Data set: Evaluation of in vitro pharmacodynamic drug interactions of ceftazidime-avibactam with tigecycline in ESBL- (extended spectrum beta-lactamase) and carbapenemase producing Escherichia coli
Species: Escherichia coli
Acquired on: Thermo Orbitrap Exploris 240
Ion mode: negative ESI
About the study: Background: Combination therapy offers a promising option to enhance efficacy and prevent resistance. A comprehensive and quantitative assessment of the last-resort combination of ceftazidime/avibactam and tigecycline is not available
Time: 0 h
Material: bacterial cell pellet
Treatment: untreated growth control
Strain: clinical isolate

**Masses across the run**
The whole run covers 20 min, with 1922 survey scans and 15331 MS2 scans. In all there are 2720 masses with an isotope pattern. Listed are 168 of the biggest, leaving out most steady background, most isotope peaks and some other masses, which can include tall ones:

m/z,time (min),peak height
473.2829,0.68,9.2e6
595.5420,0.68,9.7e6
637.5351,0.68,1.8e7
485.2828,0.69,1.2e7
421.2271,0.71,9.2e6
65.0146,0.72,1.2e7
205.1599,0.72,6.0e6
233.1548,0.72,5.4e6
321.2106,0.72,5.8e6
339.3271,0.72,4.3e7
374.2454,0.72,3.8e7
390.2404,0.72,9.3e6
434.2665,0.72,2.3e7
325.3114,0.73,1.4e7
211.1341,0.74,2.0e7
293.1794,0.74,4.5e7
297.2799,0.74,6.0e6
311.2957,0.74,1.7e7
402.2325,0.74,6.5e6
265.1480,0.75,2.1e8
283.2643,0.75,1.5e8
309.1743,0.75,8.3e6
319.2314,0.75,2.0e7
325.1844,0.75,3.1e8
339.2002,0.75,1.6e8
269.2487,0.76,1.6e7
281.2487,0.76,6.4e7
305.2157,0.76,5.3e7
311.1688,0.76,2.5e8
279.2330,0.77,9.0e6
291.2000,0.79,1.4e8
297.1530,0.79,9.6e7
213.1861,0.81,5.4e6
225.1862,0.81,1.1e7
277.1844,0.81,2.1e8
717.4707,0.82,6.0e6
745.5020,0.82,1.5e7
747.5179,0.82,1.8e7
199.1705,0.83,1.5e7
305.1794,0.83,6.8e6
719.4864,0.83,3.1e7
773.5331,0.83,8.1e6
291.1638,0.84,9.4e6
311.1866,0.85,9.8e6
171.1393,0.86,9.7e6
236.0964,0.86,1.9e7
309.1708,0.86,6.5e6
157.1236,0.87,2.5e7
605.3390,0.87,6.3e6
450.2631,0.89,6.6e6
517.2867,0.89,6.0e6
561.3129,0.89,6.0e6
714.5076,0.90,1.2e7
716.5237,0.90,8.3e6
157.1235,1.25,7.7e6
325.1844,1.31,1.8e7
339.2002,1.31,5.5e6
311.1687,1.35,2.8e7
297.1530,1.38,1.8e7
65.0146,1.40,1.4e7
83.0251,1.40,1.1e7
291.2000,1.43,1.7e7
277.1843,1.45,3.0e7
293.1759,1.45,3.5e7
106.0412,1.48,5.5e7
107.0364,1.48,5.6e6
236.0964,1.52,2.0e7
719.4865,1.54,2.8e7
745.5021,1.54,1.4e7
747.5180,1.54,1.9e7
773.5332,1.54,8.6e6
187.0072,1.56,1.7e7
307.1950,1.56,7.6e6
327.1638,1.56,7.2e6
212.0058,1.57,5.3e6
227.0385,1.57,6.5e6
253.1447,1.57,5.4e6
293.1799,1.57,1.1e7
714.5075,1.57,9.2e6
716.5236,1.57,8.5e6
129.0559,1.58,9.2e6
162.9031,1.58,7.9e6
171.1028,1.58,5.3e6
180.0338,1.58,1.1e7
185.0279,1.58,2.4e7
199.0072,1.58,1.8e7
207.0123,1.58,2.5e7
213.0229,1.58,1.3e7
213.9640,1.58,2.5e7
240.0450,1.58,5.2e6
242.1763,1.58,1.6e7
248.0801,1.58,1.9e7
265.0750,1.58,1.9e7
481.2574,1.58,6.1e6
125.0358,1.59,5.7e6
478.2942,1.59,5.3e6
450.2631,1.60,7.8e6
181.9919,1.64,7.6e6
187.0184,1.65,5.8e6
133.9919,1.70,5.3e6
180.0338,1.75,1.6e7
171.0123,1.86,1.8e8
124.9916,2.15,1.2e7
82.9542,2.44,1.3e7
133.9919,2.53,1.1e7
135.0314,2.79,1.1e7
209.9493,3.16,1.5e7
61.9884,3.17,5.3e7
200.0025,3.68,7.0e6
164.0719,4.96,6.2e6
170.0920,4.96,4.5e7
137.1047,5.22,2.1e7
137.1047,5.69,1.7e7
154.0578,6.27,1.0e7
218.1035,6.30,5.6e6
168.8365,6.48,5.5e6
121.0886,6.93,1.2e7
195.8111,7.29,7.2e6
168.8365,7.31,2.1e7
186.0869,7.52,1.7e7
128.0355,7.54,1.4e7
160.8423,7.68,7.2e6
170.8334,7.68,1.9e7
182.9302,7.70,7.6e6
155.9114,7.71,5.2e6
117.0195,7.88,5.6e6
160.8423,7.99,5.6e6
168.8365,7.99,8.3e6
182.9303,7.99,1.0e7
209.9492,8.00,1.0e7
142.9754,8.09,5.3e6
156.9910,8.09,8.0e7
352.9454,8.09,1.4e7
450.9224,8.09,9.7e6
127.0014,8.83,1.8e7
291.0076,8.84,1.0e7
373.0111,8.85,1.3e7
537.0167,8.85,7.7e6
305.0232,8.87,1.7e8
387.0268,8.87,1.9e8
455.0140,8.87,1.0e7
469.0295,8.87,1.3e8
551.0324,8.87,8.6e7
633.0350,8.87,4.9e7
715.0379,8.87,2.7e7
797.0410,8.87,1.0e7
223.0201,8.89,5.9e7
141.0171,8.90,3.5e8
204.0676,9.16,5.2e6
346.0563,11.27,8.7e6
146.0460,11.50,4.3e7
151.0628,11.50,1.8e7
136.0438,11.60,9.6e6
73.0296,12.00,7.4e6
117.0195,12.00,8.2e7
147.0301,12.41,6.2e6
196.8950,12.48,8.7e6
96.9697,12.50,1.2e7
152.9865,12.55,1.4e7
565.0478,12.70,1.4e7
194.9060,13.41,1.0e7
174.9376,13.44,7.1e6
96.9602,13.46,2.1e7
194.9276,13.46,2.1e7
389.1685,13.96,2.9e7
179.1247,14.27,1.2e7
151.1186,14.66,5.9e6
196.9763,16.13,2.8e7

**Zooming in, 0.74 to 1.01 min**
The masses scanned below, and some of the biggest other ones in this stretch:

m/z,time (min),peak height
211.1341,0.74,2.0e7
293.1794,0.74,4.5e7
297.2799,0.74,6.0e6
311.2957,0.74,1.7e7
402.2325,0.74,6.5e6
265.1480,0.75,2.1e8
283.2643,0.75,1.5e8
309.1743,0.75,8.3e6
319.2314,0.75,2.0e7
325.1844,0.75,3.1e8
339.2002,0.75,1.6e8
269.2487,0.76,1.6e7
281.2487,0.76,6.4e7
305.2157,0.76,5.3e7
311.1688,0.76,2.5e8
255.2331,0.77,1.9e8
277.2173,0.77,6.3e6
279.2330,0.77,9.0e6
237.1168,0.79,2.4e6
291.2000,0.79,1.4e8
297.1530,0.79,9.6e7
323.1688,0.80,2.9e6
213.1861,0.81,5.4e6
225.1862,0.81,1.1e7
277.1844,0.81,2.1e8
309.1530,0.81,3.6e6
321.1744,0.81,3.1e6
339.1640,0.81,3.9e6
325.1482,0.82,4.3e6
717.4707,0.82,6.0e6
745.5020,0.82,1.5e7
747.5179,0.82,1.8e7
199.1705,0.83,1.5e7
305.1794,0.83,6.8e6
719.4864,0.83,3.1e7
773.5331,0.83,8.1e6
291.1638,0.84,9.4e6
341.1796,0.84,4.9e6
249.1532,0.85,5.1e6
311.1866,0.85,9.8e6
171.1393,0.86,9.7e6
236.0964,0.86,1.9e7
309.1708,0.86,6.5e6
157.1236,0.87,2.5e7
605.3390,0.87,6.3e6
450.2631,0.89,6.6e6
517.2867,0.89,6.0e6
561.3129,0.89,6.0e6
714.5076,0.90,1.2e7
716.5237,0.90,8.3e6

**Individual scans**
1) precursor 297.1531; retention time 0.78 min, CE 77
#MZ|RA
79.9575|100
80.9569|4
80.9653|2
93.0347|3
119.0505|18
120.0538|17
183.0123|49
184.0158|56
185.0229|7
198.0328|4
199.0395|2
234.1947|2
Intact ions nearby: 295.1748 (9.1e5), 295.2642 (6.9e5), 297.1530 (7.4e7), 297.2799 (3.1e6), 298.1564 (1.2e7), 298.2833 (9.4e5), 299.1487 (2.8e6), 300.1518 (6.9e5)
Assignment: [M-H]- of C16H26O3S; a weak lead is 4-decan-3-ylbenzenesulfonic acid, CCCCCCCC(CC)c1ccc(S(=O)(=O)O)cc1 or something close to it. Confidence 0.50. Likely class: Benzene and substituted derivatives.
Possible structures for C16H26O3S [M-H]- (probability):
4-decan-3-ylbenzenesulfonic acid, CCCCCCCC(CC)c1ccc(S(=O)(=O)O)cc1: 25%
4-decan-5-ylbenzenesulfonic acid, CCCCCC(CCCC)c1ccc(S(=O)(=O)O)cc1: 13%
C10-LAS, CCCCCCC(CCC)c1ccc(S(=O)(=O)O)cc1: 10%
4-decan-2-ylbenzenesulfonic acid, CCCCCCCCC(C)c1ccc(S(=O)(=O)O)cc1: 9%
not listed: 43%
Annotated peaks:
119.0505 C8H7O-
183.0123 C8H7O3S-

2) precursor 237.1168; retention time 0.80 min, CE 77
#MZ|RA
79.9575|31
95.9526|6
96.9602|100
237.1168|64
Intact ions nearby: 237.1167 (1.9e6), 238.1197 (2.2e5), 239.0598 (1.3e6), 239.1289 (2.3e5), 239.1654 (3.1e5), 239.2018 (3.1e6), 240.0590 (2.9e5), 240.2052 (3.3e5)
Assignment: Ion C10H21O4S-, likely [M-H]- of C10H22O4S; structure open. Confidence 0.91. Likely class: Organic sulfuric acids and derivatives.
Annotated peaks:
96.9602 HO4S-
237.1168 C10H21O4S- (precursor)

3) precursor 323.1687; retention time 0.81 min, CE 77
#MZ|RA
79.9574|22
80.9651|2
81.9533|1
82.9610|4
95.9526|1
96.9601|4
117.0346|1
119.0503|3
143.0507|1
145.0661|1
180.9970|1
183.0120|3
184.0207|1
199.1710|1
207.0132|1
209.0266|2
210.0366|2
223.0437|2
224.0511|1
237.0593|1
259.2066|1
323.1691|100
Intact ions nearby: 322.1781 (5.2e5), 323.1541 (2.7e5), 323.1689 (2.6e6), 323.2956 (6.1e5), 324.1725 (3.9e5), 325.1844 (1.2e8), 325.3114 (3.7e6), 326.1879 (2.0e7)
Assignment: Ion C18H27O3S-, likely [M-H]- of C18H28O3S; structure open. Confidence 0.92.
Annotated peaks:
80.9651 HO3S-
117.0346 C8H5O-
119.0503 C8H7O-
143.0507 C10H7O-
183.0120 C8H7O3S-
210.0366 C10H10O3S-•
223.0437 C11H11O3S-
237.0593 C12H13O3S-
323.1691 C18H27O3S- (precursor)

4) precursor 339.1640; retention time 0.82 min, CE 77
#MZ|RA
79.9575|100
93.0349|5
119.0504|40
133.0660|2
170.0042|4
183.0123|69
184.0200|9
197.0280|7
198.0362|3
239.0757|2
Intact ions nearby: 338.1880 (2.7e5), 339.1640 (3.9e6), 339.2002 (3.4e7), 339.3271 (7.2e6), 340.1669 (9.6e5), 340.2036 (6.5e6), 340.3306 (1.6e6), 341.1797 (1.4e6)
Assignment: Ion C18H27O4S-, likely [M-H]- of C18H28O4S; structure open. Confidence 0.78. Likely class: Benzene and substituted derivatives. The spectrum may be mixed.
Annotated peaks:
93.0349 C6H5O-
119.0504 C8H7O-
183.0123 C8H7O3S-
197.0280 C9H9O3S-

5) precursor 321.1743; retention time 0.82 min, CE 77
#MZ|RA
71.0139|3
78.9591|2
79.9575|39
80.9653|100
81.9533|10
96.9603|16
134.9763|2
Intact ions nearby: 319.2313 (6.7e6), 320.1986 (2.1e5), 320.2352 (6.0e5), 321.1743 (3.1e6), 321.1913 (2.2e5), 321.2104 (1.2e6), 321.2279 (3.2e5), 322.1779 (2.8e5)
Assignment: Ion formula C15H29O5S-; adduct and structure open. Confidence 0.98.
Annotated peaks:
80.9653 HO3S-
96.9603 HO4S-

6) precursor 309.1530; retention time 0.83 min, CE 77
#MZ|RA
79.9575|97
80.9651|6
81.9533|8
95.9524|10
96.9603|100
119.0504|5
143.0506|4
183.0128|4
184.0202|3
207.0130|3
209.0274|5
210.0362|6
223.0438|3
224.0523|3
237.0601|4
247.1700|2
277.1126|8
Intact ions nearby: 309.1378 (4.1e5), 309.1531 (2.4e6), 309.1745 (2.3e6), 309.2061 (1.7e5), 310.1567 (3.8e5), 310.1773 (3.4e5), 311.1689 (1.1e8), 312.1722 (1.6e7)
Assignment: Likely copper adduct ion: CuC17H28N-. Confidence 0.61. The spectrum may be mixed.

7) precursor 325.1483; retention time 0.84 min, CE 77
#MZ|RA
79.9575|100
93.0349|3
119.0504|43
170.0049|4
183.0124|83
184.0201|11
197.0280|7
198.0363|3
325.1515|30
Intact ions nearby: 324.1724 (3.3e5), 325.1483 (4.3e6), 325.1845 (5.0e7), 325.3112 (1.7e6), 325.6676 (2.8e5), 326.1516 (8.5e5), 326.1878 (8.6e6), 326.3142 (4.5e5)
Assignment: Ion formula probably C17H25O4S-. Confidence 0.58. The spectrum may be mixed.
Annotated peaks:
119.0504 C8H7O-
183.0124 C8H7O3S-
184.0201 C8H8O3S-•
197.0280 C9H9O3S-
325.1515 C17H25O4S- (precursor)

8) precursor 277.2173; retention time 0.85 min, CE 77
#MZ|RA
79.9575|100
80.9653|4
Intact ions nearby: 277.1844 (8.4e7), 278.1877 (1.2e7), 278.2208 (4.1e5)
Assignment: Ion formula C18H29O2-; adduct and structure open. Possibly formed in the source. The spectrum may be mixed.

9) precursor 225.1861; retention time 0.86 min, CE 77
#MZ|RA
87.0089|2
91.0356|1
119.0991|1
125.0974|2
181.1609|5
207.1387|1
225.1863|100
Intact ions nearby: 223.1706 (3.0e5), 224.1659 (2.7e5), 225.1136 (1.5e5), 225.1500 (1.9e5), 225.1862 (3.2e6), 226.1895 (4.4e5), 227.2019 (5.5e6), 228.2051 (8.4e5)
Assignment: Ion formula C14H25O2-; adduct and structure open. Possibly formed in the source. Confidence 1.00.
Annotated peaks:
125.0974 C8H13O-
181.1609 C12H21O-
225.1863 C14H25O2- (precursor)

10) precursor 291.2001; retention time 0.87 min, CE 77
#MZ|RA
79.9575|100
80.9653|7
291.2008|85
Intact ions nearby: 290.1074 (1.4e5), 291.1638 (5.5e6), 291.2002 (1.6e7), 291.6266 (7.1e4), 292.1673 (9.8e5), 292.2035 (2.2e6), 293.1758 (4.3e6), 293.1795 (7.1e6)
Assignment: Ion C15H31O3S-, likely [M-H]- of C15H32O3S; structure open. Confidence 0.97. Likely class: Organic sulfonic acids and derivatives.
Annotated peaks:
80.9653 HO3S-
291.2008 C15H31O3S- (precursor)

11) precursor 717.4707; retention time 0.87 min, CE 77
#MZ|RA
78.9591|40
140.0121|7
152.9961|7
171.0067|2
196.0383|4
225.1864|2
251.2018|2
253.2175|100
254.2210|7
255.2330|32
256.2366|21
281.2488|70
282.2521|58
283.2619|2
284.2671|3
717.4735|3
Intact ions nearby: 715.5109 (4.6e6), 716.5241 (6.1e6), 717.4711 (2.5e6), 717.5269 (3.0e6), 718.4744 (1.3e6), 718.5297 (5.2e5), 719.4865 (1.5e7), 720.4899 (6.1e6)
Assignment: Ion C38H70O10P-, likely [M-H]- of C38H71O10P; structure open. Confidence 0.98.
Annotated peaks:
78.9591 O3P-
152.9961 C3H6O5P-
253.2175 C16H29O2-
255.2330 C16H31O2-
281.2488 C18H33O2-
717.4735 C38H70O10P- (precursor)

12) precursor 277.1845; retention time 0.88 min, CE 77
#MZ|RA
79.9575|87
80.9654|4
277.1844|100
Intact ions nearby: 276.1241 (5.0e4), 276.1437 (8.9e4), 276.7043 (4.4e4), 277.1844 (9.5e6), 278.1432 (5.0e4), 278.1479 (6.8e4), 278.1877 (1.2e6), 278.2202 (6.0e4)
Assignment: Ion C14H29O3S-, likely [M-H]- of C14H30O3S; structure open. Confidence 0.98. Likely class: Organic sulfonic acids and derivatives.
Possible structures for C14H30O3S [M-H]- (probability):
tetradecane-1-sulfonic acid, CCCCCCCCCCCCCCS(=O)(=O)O: 46%
tetradecane-6-sulfonic acid, CCCCCCCCC(CCCCC)S(=O)(=O)O: 3%
tetradecane-5-sulfonic acid, CCCCCCCCCC(CCCC)S(=O)(=O)O: 3%
not listed: 48%
Annotated peaks:
80.9654 HO3S-
277.1844 C14H29O3S- (precursor)

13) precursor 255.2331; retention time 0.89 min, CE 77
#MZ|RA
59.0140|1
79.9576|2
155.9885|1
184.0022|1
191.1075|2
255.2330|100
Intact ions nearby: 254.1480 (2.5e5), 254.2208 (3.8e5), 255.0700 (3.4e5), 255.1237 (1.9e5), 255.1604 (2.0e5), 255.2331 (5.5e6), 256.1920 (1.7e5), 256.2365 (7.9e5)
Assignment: Ion formula probably C16H31O2-. Possibly formed in the source.

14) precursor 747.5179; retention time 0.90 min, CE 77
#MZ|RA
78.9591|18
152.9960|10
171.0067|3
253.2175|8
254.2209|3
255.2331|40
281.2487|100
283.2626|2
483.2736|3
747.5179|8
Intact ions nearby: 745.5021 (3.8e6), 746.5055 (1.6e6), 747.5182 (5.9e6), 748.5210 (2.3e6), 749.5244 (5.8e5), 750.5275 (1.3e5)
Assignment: [M-H]- of PG 16:0_18:1, C40H77O10P (rule-based lipid annotation).
Annotated peaks:
78.9591 O3P-
152.9960 C3H6O5P-
253.2175 C16H29O2-
255.2331 C16H31O2-
281.2487 C18H33O2-
747.5179 C40H76O10P- (precursor)

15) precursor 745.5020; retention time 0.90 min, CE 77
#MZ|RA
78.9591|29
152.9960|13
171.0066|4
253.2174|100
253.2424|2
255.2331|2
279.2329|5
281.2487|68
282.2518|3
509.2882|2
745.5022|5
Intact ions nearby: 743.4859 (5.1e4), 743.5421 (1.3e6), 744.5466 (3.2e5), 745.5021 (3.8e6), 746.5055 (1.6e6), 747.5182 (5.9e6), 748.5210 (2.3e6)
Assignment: Fragments are those of a phosphatidylglycerol (or its isomer BMP). Mass fits PG 16:1_18:1, C40H75O10P, as [M-H]-.
Annotated peaks:
78.9591 O3P-
152.9960 C3H6O5P-
253.2174 C16H29O2-
279.2329 C18H31O2-
281.2487 C18H33O2-
745.5022 C40H74O10P- (precursor)

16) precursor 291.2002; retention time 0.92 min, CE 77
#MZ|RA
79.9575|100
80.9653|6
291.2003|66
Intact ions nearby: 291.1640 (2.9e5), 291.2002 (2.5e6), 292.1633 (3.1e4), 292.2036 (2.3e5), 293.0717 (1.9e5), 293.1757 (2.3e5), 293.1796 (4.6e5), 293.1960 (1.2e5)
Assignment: Ion C15H31O3S-, likely [M-H]- of C15H32O3S; structure open. Confidence 0.97.
Annotated peaks:
80.9653 HO3S-
291.2003 C15H31O3S- (precursor)

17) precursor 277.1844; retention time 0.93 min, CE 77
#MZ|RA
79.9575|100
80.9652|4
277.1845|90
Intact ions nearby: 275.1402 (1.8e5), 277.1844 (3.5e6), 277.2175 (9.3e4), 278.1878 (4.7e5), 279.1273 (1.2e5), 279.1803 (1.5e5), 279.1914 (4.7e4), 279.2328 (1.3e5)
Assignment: Ion C14H29O3S-, likely [M-H]- of C14H30O3S; structure open. Confidence 0.98. Likely class: Organic sulfonic acids and derivatives.
Possible structures for C14H30O3S [M-H]- (probability):
tetradecane-1-sulfonic acid, CCCCCCCCCCCCCCS(=O)(=O)O: 46%
tetradecane-6-sulfonic acid, CCCCCCCCC(CCCCC)S(=O)(=O)O: 3%
tetradecane-5-sulfonic acid, CCCCCCCCCC(CCCC)S(=O)(=O)O: 3%
not listed: 48%

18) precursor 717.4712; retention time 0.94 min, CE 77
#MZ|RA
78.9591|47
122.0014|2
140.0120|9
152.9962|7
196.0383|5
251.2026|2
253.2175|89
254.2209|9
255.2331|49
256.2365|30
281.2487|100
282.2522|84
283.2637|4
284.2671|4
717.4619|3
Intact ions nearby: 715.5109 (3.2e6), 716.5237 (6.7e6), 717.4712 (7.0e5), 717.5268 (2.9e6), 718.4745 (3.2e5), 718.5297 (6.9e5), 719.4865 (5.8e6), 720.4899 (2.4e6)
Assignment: Ion C38H70O10P-, likely [M-H]- of C38H71O10P; structure open. Confidence 0.98. Likely class: Glycerophospholipids.
Annotated peaks:
78.9591 O3P-
152.9962 C3H6O5P-
253.2175 C16H29O2-
255.2331 C16H31O2-
281.2487 C18H33O2-
283.2637 C18H35O2-

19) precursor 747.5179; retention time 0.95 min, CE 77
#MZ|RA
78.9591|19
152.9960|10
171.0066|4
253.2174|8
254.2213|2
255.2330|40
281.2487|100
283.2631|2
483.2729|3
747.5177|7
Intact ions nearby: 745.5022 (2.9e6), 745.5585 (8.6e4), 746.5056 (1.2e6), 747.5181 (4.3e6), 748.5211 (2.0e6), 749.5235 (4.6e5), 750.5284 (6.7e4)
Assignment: Level 3: PG 16:0_18:1 | C40H77O10P | [M-H]-.
Annotated peaks:
78.9591 O3P-
152.9960 C3H6O5P-
253.2174 C16H29O2-
255.2330 C16H31O2-
281.2487 C18H33O2-
747.5177 C40H76O10P- (precursor)

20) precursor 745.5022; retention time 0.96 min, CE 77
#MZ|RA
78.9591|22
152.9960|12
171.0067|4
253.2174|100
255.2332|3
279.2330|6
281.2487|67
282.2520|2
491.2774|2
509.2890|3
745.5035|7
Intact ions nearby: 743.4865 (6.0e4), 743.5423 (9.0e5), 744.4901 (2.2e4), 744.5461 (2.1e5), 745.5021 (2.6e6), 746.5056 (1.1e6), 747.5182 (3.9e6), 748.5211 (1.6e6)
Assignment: Fragments are those of a phosphatidylglycerol (or its isomer BMP). Mass fits PG 16:1_18:1, C40H75O10P, as [M-H]-.
Annotated peaks:
78.9591 O3P-
152.9960 C3H6O5P-
171.0067 C3H8O6P-
253.2174 C16H29O2-
279.2330 C18H31O2-
281.2487 C18H33O2-
745.5035 C40H74O10P- (precursor)

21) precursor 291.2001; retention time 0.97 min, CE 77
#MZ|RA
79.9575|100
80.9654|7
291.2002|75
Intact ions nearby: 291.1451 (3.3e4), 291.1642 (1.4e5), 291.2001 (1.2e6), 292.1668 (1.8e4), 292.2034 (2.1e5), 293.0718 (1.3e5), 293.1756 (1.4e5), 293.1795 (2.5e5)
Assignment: Ion C15H31O3S-, likely [M-H]- of C15H32O3S; structure open. Confidence 0.97. Likely class: Organic sulfonic acids and derivatives.
Annotated peaks:
80.9654 HO3S-
291.2002 C15H31O3S- (precursor)

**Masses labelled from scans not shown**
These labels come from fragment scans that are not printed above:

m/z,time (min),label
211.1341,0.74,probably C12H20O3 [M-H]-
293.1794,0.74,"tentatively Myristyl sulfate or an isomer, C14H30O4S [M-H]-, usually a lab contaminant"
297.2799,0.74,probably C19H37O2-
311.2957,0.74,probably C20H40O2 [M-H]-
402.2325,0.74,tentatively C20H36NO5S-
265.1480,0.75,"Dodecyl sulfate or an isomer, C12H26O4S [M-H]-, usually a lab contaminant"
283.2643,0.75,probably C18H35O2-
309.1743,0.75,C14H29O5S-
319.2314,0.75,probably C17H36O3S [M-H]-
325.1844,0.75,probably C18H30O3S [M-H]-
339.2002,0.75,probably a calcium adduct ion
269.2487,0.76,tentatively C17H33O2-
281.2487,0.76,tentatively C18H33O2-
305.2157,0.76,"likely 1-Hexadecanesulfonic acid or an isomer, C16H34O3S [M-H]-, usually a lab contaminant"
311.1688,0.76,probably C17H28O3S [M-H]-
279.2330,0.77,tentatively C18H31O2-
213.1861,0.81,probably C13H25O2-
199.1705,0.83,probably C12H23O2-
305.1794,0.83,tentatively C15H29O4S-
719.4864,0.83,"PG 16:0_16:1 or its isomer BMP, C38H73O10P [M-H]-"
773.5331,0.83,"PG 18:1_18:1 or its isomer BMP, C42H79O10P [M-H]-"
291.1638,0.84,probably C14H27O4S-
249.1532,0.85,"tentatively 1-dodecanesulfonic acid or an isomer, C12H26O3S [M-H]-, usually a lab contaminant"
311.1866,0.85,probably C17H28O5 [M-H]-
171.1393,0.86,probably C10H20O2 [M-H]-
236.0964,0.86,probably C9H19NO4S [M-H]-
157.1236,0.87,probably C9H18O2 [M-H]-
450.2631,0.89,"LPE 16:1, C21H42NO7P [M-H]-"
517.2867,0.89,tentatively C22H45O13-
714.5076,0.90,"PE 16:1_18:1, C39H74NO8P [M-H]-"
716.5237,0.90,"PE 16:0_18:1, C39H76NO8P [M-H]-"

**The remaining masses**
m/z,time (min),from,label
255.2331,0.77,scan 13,tentatively C16H31O2-
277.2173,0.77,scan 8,probably C18H29O2- (the spectrum may be mixed)
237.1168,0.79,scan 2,probably C10H22O4S [M-H]-
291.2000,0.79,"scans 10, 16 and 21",probably C15H32O3S [M-H]-
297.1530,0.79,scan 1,"tentatively 4-decan-3-ylbenzenesulfonic acid or an isomer, C16H26O3S [M-H]-, usually a lab contaminant"
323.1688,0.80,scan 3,probably C18H28O3S [M-H]-
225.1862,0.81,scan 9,C14H25O2-
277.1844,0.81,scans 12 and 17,probably C14H30O3S [M-H]-
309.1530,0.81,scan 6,probably a copper adduct ion
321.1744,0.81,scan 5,C15H29O5S-
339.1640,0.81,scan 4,probably C18H28O4S [M-H]- (the spectrum may be mixed)
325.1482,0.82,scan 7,tentatively C17H25O4S- (the spectrum may be mixed)
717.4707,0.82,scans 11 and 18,probably C38H71O10P [M-H]-
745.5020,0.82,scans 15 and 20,"PG 16:1_18:1 or its isomer BMP, C40H75O10P [M-H]-"
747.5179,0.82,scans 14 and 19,"PG 16:0_18:1 or its isomer BMP, C40H77O10P [M-H]-"
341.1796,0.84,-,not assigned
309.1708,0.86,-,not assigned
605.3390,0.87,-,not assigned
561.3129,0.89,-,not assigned